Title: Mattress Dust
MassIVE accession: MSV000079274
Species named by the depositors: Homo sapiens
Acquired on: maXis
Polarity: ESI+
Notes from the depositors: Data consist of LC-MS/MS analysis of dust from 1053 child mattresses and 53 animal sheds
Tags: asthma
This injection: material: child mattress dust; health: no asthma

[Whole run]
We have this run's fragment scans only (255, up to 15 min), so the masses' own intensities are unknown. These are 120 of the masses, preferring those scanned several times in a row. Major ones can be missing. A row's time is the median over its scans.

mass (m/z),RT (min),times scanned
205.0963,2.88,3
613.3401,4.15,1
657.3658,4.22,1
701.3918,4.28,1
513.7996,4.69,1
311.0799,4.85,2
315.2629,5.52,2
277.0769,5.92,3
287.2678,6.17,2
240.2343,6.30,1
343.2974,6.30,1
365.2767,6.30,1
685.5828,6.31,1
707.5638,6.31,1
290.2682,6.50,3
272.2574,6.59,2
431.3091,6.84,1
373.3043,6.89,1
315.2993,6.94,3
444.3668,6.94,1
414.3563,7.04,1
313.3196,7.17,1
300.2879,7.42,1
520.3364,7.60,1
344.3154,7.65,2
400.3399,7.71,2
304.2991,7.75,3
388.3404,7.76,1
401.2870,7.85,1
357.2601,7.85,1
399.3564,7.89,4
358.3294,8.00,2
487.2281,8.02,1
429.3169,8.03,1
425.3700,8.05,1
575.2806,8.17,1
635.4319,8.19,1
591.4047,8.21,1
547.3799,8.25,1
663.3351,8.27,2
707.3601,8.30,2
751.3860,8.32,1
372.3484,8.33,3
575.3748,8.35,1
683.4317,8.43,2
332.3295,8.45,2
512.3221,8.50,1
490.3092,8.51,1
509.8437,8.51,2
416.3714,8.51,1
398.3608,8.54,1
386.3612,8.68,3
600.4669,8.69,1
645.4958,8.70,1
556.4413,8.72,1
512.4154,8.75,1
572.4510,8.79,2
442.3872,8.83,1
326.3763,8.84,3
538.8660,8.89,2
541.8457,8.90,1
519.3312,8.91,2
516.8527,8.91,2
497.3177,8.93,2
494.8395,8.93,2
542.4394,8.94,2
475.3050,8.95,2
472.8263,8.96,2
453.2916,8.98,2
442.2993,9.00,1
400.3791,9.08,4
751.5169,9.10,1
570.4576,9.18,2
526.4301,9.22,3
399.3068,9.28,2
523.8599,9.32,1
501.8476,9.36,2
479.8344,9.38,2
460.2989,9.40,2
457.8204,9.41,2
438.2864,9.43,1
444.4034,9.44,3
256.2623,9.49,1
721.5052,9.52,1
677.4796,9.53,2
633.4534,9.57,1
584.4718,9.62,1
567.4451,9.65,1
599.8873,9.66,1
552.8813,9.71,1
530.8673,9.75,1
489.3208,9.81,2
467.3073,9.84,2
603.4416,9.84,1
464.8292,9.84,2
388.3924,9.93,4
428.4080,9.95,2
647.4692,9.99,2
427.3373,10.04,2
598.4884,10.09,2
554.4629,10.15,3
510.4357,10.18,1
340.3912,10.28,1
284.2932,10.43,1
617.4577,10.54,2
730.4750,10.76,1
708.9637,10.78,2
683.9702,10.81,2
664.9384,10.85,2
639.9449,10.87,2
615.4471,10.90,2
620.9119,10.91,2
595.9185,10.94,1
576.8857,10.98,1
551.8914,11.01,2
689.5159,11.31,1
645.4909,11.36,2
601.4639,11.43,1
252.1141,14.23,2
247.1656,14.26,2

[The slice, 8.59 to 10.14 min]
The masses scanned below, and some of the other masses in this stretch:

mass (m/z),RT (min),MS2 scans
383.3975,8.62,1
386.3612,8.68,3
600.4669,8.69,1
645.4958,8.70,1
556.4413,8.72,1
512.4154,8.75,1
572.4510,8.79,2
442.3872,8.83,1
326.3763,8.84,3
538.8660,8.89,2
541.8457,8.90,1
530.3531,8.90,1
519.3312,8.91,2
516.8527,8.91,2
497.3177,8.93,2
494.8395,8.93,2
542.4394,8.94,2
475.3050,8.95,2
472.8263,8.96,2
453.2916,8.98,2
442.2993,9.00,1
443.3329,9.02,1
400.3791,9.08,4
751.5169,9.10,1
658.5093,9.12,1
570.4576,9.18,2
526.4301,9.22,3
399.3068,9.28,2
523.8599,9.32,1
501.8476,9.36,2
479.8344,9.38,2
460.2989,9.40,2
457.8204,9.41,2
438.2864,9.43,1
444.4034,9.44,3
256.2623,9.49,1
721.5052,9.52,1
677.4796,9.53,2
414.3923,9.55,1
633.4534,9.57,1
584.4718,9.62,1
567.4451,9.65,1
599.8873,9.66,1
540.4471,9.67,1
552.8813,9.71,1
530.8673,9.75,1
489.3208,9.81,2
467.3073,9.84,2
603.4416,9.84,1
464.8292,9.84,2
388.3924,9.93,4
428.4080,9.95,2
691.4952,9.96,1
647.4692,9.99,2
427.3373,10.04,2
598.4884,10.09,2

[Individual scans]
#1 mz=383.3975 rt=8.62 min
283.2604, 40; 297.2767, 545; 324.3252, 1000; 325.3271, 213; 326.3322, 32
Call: [M]+ of C24H51N2O; a weak lead is trimethyl-[3-(octadecanoylamino)propyl]azanium, CCCCCCCCCCCCCCCCCC(=O)NCCC[N+](C)(C)C or something close to it. Class: Fatty Acyls.
Peak assignments: 324.3252: C21H42NO+
Structure candidates for C24H51N2O [M]+, most likely first: trimethyl-[3-(octadecanoylamino)propyl]azanium, CCCCCCCCCCCCCCCCCC(=O)NCCC[N+](C)(C)C (0.42); trimethyl-[2-[methyl(octadecanoyl)amino]ethyl]azanium, CCCCCCCCCCCCCCCCCC(=O)N(C)CC[N+](C)(C)C (0.04); none of these (0.54)

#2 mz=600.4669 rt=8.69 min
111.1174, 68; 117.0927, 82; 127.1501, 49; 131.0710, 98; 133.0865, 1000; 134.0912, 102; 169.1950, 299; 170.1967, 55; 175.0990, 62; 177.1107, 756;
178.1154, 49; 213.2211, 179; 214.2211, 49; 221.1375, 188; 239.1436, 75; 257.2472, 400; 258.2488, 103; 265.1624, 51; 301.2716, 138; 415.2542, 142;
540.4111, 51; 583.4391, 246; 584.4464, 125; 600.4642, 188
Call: [M+NH4]+ of C30H62O10; a weak lead is Polidocanol, CCCCCCCCCCCCOCCOCCOCCOCCOCCOCCOCCOCCOCCO or something close to it.
Peak assignments: 111.1174: C8H15+; 117.0927: C6H13O2+; 131.0710: C6H11O3+; 169.1950: C12H25+; 213.2211: C14H29O+; 221.1375: C10H21O5+; 239.1436: C17H19O+; 257.2472: C16H33O2+; 265.1624: C12H25O6+; 301.2716: C18H37O3+; 415.2542: C18H39O10+; 540.4111: C27H58NO9+; 583.4391: C30H63O10+; 600.4642: precursor

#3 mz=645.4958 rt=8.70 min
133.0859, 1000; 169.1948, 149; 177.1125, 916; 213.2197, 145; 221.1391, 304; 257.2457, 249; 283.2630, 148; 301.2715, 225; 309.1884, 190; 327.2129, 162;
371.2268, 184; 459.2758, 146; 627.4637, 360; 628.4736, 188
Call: Mass differences fit NH3 to 628.4736. Small ions: 169.1948 C12H25+. Tentative formulas, best first: C35H70N2O6P+ 0.11. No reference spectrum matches.

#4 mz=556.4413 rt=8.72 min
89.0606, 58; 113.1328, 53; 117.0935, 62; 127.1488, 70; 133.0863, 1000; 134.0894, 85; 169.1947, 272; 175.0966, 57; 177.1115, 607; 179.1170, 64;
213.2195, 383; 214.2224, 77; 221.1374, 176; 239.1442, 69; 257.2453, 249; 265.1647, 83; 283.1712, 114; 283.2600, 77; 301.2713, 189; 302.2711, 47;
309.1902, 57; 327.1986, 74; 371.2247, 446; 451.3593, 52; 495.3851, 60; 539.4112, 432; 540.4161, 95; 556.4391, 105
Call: [M+NH4]+ of C28H58O9; a weak lead is Octaethylene glycol monododecyl ether, CCCCCCCCCCCCOCCOCCOCCOCCOCCOCCOCCOCCO or something close to it. Class: Organooxygen compounds.
Peak assignments: 89.0606: C4H9O2+; 113.1328: C8H17+; 127.1488: C9H19+; 169.1947: C12H25+; 175.0966: C8H15O4+; 213.2195: C14H29O+; 221.1374: C10H21O5+; 239.1442: C17H19O+; 257.2453: C16H33O2+; 265.1647: C12H25O6+; 283.2600: C18H35O2+; 301.2713: C18H37O3+; 302.2711: C17H36NO3+; 327.1986: C14H31O8+; 371.2247: C16H35O9+; 451.3593: C24H51O7+; 495.3851: C26H55O8+; 539.4112: C28H59O9+; 556.4391: precursor

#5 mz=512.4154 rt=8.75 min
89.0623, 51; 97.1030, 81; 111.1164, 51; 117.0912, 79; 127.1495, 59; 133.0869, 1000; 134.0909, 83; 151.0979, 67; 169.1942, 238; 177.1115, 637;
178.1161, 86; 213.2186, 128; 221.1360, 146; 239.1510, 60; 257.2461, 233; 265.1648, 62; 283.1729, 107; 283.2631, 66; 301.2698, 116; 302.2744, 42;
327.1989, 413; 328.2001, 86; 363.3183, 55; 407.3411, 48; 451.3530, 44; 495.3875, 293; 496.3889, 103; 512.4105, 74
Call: [M+NH4]+ of C26H54O8; a weak lead is Dodecylheptaglycol, CCCCCCCCCCCCOCCOCCOCCOCCOCCOCCOCCO or something close to it. Class: Organooxygen compounds.
Peak assignments: 97.1030: C7H13+; 111.1164: C8H15+; 117.0912: C6H13O2+; 127.1495: C9H19+; 151.0979: C6H15O4+; 169.1942: C12H25+; 221.1360: C10H21O5+; 257.2461: C16H33O2+; 265.1648: C12H25O6+; 283.1729: C12H27O7+; 327.1989: C14H31O8+; 495.3875: C26H55O8+; 512.4105: precursor

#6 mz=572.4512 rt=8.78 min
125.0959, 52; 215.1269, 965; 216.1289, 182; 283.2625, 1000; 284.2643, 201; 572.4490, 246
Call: Tentative composition C32H62NO7+.
Peak assignments: 125.0959: C8H13O+; 215.1269: C11H19O4+; 283.2625: C18H35O2+; 572.4490: precursor
Structure candidates for C32H62NO7 [M]+, most likely first: CCCCCCCCCCCCCCCC(=O)OCC[N+](C)(CCO)CCOC(=O)CCCCCCCC(=O)O (in silico) (0.14); none of these (0.86)

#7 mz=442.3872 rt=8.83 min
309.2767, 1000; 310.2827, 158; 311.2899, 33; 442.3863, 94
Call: Tentative composition C26H52NO4+. A better scan would help confirm this.
Peak assignments: 309.2767: C20H37O2+; 442.3863: precursor

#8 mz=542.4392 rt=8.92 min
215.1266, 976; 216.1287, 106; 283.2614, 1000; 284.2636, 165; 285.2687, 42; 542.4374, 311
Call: Tentative composition C31H60NO6+.
Peak assignments: 215.1266: C11H19O4+; 283.2614: C18H35O2+; 542.4374: precursor
Structure candidates for C31H60NO6 [M]+, most likely first: CCCCCCCCCCCCCCCC(=O)OCC[N+](C)(C)CCOC(=O)CCCCCCCC(=O)O (in silico) (0.15); none of these (0.85)

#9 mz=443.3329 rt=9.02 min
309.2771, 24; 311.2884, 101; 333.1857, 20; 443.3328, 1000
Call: The ion is C23H48NaO6+. Another ion of the same compound would help confirm this.

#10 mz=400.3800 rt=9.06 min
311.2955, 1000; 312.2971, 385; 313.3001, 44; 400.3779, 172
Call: [M]+ of C24H50NO3; a weak lead is 2-hydroxyethyl-dimethyl-(2-octadecanoyloxyethyl)azanium, CCCCCCCCCCCCCCCCCC(=O)OCC[N+](C)(C)CCO or something close to it.
Peak assignments: 311.2955: C20H39O2+; 400.3779: precursor

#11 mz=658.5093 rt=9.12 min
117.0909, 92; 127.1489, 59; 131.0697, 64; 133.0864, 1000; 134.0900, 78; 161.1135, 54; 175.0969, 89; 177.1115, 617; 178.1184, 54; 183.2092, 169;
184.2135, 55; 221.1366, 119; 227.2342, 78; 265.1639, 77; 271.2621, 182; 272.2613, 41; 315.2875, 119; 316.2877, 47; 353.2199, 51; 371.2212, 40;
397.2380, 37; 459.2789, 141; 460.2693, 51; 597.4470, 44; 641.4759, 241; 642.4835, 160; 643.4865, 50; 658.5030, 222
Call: [M+NH4]+ of C33H68O11; a weak lead is C13-Alcohol-10-ethoxylate, CCCCCCCCCCCCCOCCOCCOCCOCCOCCOCCOCCOCCOCCOCCO or something close to it. Class: Organooxygen compounds.
Peak assignments: 117.0909: C6H13O2+; 127.1489: C9H19+; 131.0697: C6H11O3+; 175.0969: C8H15O4+; 183.2092: C13H27+; 221.1366: C10H21O5+; 227.2342: C15H31O+; 265.1639: C12H25O6+; 271.2621: C17H35O2+; 272.2613: C16H34NO2+; 315.2875: C19H39O3+; 316.2877: C18H38NO3+; 459.2789: C20H43O11+; 641.4759: C33H69O11+; 642.4835: C32H68NO11+; 658.5030: precursor
Structure candidates for C33H68O11 [M+NH4]+, most likely first: C13-Alcohol-10-ethoxylate, CCCCCCCCCCCCCOCCOCCOCCOCCOCCOCCOCCOCCOCCOCCO (0.41); CC(C)CCCCCCCCCCOCCOCCOCCOCCOCCOCCOCCOCCOCCOCCO (0.04); none of these (0.55)

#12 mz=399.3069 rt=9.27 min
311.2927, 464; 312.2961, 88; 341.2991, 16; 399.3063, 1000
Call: [M+Na]+ of C21H44O5; a weak lead is 2-[2-[2-(2-tridecan-7-yloxyethoxy)ethoxy]ethoxy]ethanol, CCCCCCC(CCCCCC)OCCOCCOCCOCCO or something close to it. Another ion of the same compound would help confirm this.
Peak assignments: 311.2927: C20H39O2+; 399.3063: precursor

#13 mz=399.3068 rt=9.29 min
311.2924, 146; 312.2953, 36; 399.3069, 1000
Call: [M+Na]+ of C21H44O5; a weak lead is 2-[2-[2-(2-tridecan-7-yloxyethoxy)ethoxy]ethoxy]ethanol, CCCCCCC(CCCCCC)OCCOCCOCCOCCO or something close to it. Class: Organooxygen compounds. Another ion of the same compound would help confirm this.
Peak assignments: 311.2924: C20H39O2+; 399.3069: precursor

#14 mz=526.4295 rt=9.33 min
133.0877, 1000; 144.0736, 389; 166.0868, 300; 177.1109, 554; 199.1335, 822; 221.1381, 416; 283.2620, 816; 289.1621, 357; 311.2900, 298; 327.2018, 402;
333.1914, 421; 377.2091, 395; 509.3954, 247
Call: The ion is C27H60NO8+. Class: Organooxygen compounds. A better scan would help confirm this.
Peak assignments: 166.0868: C9H12NO2+; 199.1335: C11H19O3+; 283.2620: C18H35O2+; 289.1621: C14H25O6+; 327.2018: C14H31O8+

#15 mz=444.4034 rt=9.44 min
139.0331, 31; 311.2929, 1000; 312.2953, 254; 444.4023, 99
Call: Tentative composition C26H54NO4+.
Peak assignments: 311.2929: C20H39O2+; 444.4023: precursor
Structure candidates for C26H54NO4 [M]+, most likely first: CCCCCCCCCCCCCCCCCC(=O)OCC[N+](C)(C)CCOCCO (in silico) (0.11); none of these (0.89)

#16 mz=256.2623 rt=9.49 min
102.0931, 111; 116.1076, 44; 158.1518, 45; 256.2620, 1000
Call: Tentative composition C16H34NO+.
Peak assignments: 102.0931: C5H12NO+; 116.1076: C6H14NO+; 256.2620: precursor

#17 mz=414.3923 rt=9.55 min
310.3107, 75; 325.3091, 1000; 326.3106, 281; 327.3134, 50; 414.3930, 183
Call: Likely formula C25H52NO3 ([M]+, ion C25H52NO3+).
Peak assignments: 310.3107: C20H40NO+; 325.3091: C21H41O2+; 414.3930: precursor
Structure candidates for C25H52NO3 [M]+, most likely first: CCCCCCCCCCCCCCCCCC(=O)OCCC[N+](C)(C)CCO (in silico) (0.11); none of these (0.89)

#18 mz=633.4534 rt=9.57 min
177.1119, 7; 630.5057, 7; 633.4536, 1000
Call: Likely formula C32H66O10 ([M+Na]+, ion C32H66NaO10+). Another ion of the same compound would help confirm this.

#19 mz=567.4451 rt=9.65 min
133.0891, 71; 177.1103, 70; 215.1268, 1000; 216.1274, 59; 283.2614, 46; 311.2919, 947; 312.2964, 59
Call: Likely formula C30H62O9 ([M+H]+, ion C30H63O9+). A better scan would help confirm this.
Peak assignments: 215.1268: C11H19O4+; 283.2614: C18H35O2+; 311.2919: C20H39O2+
Structure candidates for C30H62O9 [M+H]+, most likely first: CCCCCCCCCCCCCCOCCOCCOCCOCCOCCOCCOCCOCCO (0.35); none of these (0.65)

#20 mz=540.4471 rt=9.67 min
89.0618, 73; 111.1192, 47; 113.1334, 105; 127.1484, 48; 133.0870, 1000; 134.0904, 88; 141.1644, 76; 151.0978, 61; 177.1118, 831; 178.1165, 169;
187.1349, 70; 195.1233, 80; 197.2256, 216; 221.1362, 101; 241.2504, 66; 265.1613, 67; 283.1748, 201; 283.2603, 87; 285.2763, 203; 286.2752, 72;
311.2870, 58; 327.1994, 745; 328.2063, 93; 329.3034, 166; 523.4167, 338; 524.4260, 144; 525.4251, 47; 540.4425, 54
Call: Likely formula C28H58O8 ([M+NH4]+, ion C28H62NO8+). Class: Organooxygen compounds. A better scan would help confirm this.
Peak assignments: 113.1334: C8H17+; 127.1484: C9H19+; 141.1644: C10H21+; 151.0978: C6H15O4+; 195.1233: C8H19O5+; 197.2256: C14H29+; 241.2504: C16H33O+; 283.1748: C12H27O7+; 283.2603: C18H35O2+; 285.2763: C18H37O2+; 286.2752: C17H36NO2+; 327.1994: C14H31O8+; 523.4167: C28H59O8+; 540.4425: precursor
Structure candidates for C28H58O8 [M+NH4]+, most likely first: CCCCCCCCCCCCCCOCCOCCOCCOCCOCCOCCOCCO (0.36); none of these (0.64)

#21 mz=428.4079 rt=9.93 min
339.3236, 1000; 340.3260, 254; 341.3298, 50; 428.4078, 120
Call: Likely formula C26H54NO3 ([M]+, ion C26H54NO3+).
Peak assignments: 339.3236: C22H43O2+; 428.4078: precursor
Structure candidates for C26H54NO3 [M]+, most likely first: CCCCCCCCCCCCCCCCCCCC(=O)OCC[N+](C)(C)CCO (in silico) (0.17); none of these (0.83)

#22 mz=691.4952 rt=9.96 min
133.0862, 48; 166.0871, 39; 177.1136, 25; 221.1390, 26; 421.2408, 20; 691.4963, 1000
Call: Likely formula C35H72O11 ([M+Na]+, ion C35H72NaO11+). Another ion of the same compound would help confirm this.
Peak assignments: 221.1390: C10H21O5+; 421.2408: C18H38NaO9+; 691.4963: precursor

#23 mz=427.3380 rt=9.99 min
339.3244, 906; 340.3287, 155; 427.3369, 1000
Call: [M+Na]+ of C23H48O5; a weak lead is 2-[2-[2-(2-pentadecoxyethoxy)ethoxy]ethoxy]ethanol, CCCCCCCCCCCCCCCOCCOCCOCCOCCO or something close to it. Another ion of the same compound would help confirm this.
Peak assignments: 339.3244: C22H43O2+; 427.3369: precursor

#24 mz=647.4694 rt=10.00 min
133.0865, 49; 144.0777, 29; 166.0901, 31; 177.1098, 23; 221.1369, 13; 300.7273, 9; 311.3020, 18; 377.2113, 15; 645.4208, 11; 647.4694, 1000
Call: Likely formula C33H68O10 ([M+Na]+, ion C33H68NaO10+). A better scan would help confirm this.
Peak assignments: 221.1369: C10H21O5+; 377.2113: C16H34NaO8+; 647.4694: precursor
Structure candidates for C33H68O10 [M+Na]+, most likely first: CCCCCCCCCCCCCCCOCCOCCOCCOCCOCCOCCOCCOCCOCCO (0.15); CCCCCCCCCCCCOCC(C)OCC(C)OCC(C)OCCOCCOCCOCCOCCOCCO (0.06); CCCCCCCCCCCCCOCCOCCOCCOCCOCCOCCOCCOCCOCCOCC (0.05); none of these (0.74)

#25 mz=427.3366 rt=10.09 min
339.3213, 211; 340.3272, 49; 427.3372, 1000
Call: The ion is C23H48NaO5+. Another ion of the same compound would help confirm this.

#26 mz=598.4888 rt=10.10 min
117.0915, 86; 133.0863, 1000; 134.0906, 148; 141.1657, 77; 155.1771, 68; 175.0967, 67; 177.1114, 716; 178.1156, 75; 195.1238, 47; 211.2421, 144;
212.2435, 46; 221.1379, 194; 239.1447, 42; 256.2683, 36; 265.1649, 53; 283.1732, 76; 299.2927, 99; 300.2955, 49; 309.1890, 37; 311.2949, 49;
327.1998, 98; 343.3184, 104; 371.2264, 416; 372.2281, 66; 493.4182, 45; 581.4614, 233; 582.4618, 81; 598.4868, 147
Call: [M+NH4]+ of C31H64O9; a weak lead is CCCCCCCCCCCCCCCOCCOCCOCCOCCOCCOCCOCCOCCO or something close to it. Class: Organooxygen compounds.
Peak assignments: 117.0915: C6H13O2+; 175.0967: C8H15O4+; 195.1238: C8H19O5+; 211.2421: C15H31+; 239.1447: C17H19O+; 265.1649: C12H25O6+; 283.1732: C12H27O7+; 299.2927: C19H39O2+; 311.2949: C20H39O2+; 327.1998: C14H31O8+; 371.2264: C16H35O9+; 581.4614: C31H65O9+; 598.4868: precursor
Structure candidates for C31H64O9 [M+NH4]+, most likely first: CCCCCCCCCCCCCCCOCCOCCOCCOCCOCCOCCOCCOCCO (0.41); none of these (0.59)

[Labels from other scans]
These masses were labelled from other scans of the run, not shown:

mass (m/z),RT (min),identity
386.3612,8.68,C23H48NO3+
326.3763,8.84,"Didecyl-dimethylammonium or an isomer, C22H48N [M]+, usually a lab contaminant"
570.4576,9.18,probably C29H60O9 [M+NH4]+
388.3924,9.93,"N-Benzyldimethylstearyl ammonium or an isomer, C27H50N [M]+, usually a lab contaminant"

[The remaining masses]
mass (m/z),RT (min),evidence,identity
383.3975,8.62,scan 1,"tentatively trimethyl-[3-(octadecanoylamino)propyl]azanium or an isomer, C24H51N2O [M]+"
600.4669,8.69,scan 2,"tentatively Polidocanol or an isomer, C30H62O10 [M+NH4]+, usually a lab contaminant"
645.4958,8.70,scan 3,unlabelled
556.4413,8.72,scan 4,"tentatively Octaethylene glycol monododecyl ether or an isomer, C28H58O9 [M+NH4]+, usually a lab contaminant"
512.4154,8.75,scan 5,"tentatively Dodecylheptaglycol or an isomer, C26H54O8 [M+NH4]+, usually a lab contaminant"
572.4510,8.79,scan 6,tentatively C32H62NO7+
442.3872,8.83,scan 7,tentatively C26H52NO4+
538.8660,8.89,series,"probably a PEG-type polymer or detergent, one of a series 44.026 Da apart in neutral mass"
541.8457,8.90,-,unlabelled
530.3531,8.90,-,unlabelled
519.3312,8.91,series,"probably a PEG-type polymer or detergent, one of a series 44.026 Da apart in neutral mass"
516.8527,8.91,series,"probably a PEG-type polymer or detergent, one of a series 44.026 Da apart in neutral mass"
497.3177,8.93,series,"probably a PEG-type polymer or detergent, one of a series 44.026 Da apart in neutral mass"
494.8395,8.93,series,"probably a PEG-type polymer or detergent, one of a series 44.026 Da apart in neutral mass"
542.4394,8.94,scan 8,tentatively C31H60NO6+
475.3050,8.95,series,"probably a PEG-type polymer or detergent, one of a series 44.026 Da apart in neutral mass"
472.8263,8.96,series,"probably a PEG-type polymer or detergent, one of a series 44.026 Da apart in neutral mass"
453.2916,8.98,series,"probably a PEG-type polymer or detergent, one of a series 44.026 Da apart in neutral mass"
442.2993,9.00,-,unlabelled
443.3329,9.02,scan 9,probably C23H48NaO6+
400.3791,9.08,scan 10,"tentatively 2-hydroxyethyl-dimethyl-(2-octadecanoyloxyethyl)azanium or an isomer, C24H50NO3 [M]+, usually a lab contaminant"
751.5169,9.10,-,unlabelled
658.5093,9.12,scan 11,"tentatively C13-Alcohol-10-ethoxylate or an isomer, C33H68O11 [M+NH4]+, usually a lab contaminant"
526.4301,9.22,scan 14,probably C27H60NO8+
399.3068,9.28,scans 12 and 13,"tentatively 2-[2-[2-(2-tridecan-7-yloxyethoxy)ethoxy]ethoxy]ethanol or an isomer, C21H44O5 [M+Na]+, usually a lab contaminant"
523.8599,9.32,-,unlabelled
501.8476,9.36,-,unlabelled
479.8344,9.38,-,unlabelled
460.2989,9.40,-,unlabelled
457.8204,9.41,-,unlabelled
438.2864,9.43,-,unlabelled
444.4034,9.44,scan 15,tentatively C26H54NO4+
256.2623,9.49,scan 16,tentatively C16H34NO+
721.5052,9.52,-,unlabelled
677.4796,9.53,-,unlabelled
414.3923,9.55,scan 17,probably C25H52NO3 [M]+
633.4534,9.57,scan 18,probably C32H66O10 [M+Na]+
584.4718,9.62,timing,probably [M+NH4]+ of the molecule that gives 567.4451 (C30H62O9)
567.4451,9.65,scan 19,probably C30H62O9 [M+H]+
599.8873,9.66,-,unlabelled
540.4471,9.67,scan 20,probably C28H58O8 [M+NH4]+
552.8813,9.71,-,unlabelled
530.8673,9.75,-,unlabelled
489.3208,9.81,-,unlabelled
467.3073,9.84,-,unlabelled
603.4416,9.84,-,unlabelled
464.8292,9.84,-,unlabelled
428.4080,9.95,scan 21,probably C26H54NO3 [M]+
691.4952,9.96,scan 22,probably C35H72O11 [M+Na]+
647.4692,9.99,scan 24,probably C33H68O10 [M+Na]+
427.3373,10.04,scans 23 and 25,"tentatively 2-[2-[2-(2-pentadecoxyethoxy)ethoxy]ethoxy]ethanol or an isomer, C23H48O5 [M+Na]+, usually a lab contaminant"
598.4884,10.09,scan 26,"tentatively CCCCCCCCCCCCCCCOCCOCCOCCOCCOCCOCCOCCOCCO or an isomer, C31H64O9 [M+NH4]+, usually a lab contaminant"

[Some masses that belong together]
- At 9.65 min, 2 masses probably come from one molecule, C30H62O9: 567.4451 [M+H]+ and 584.4718 [M+NH4]+.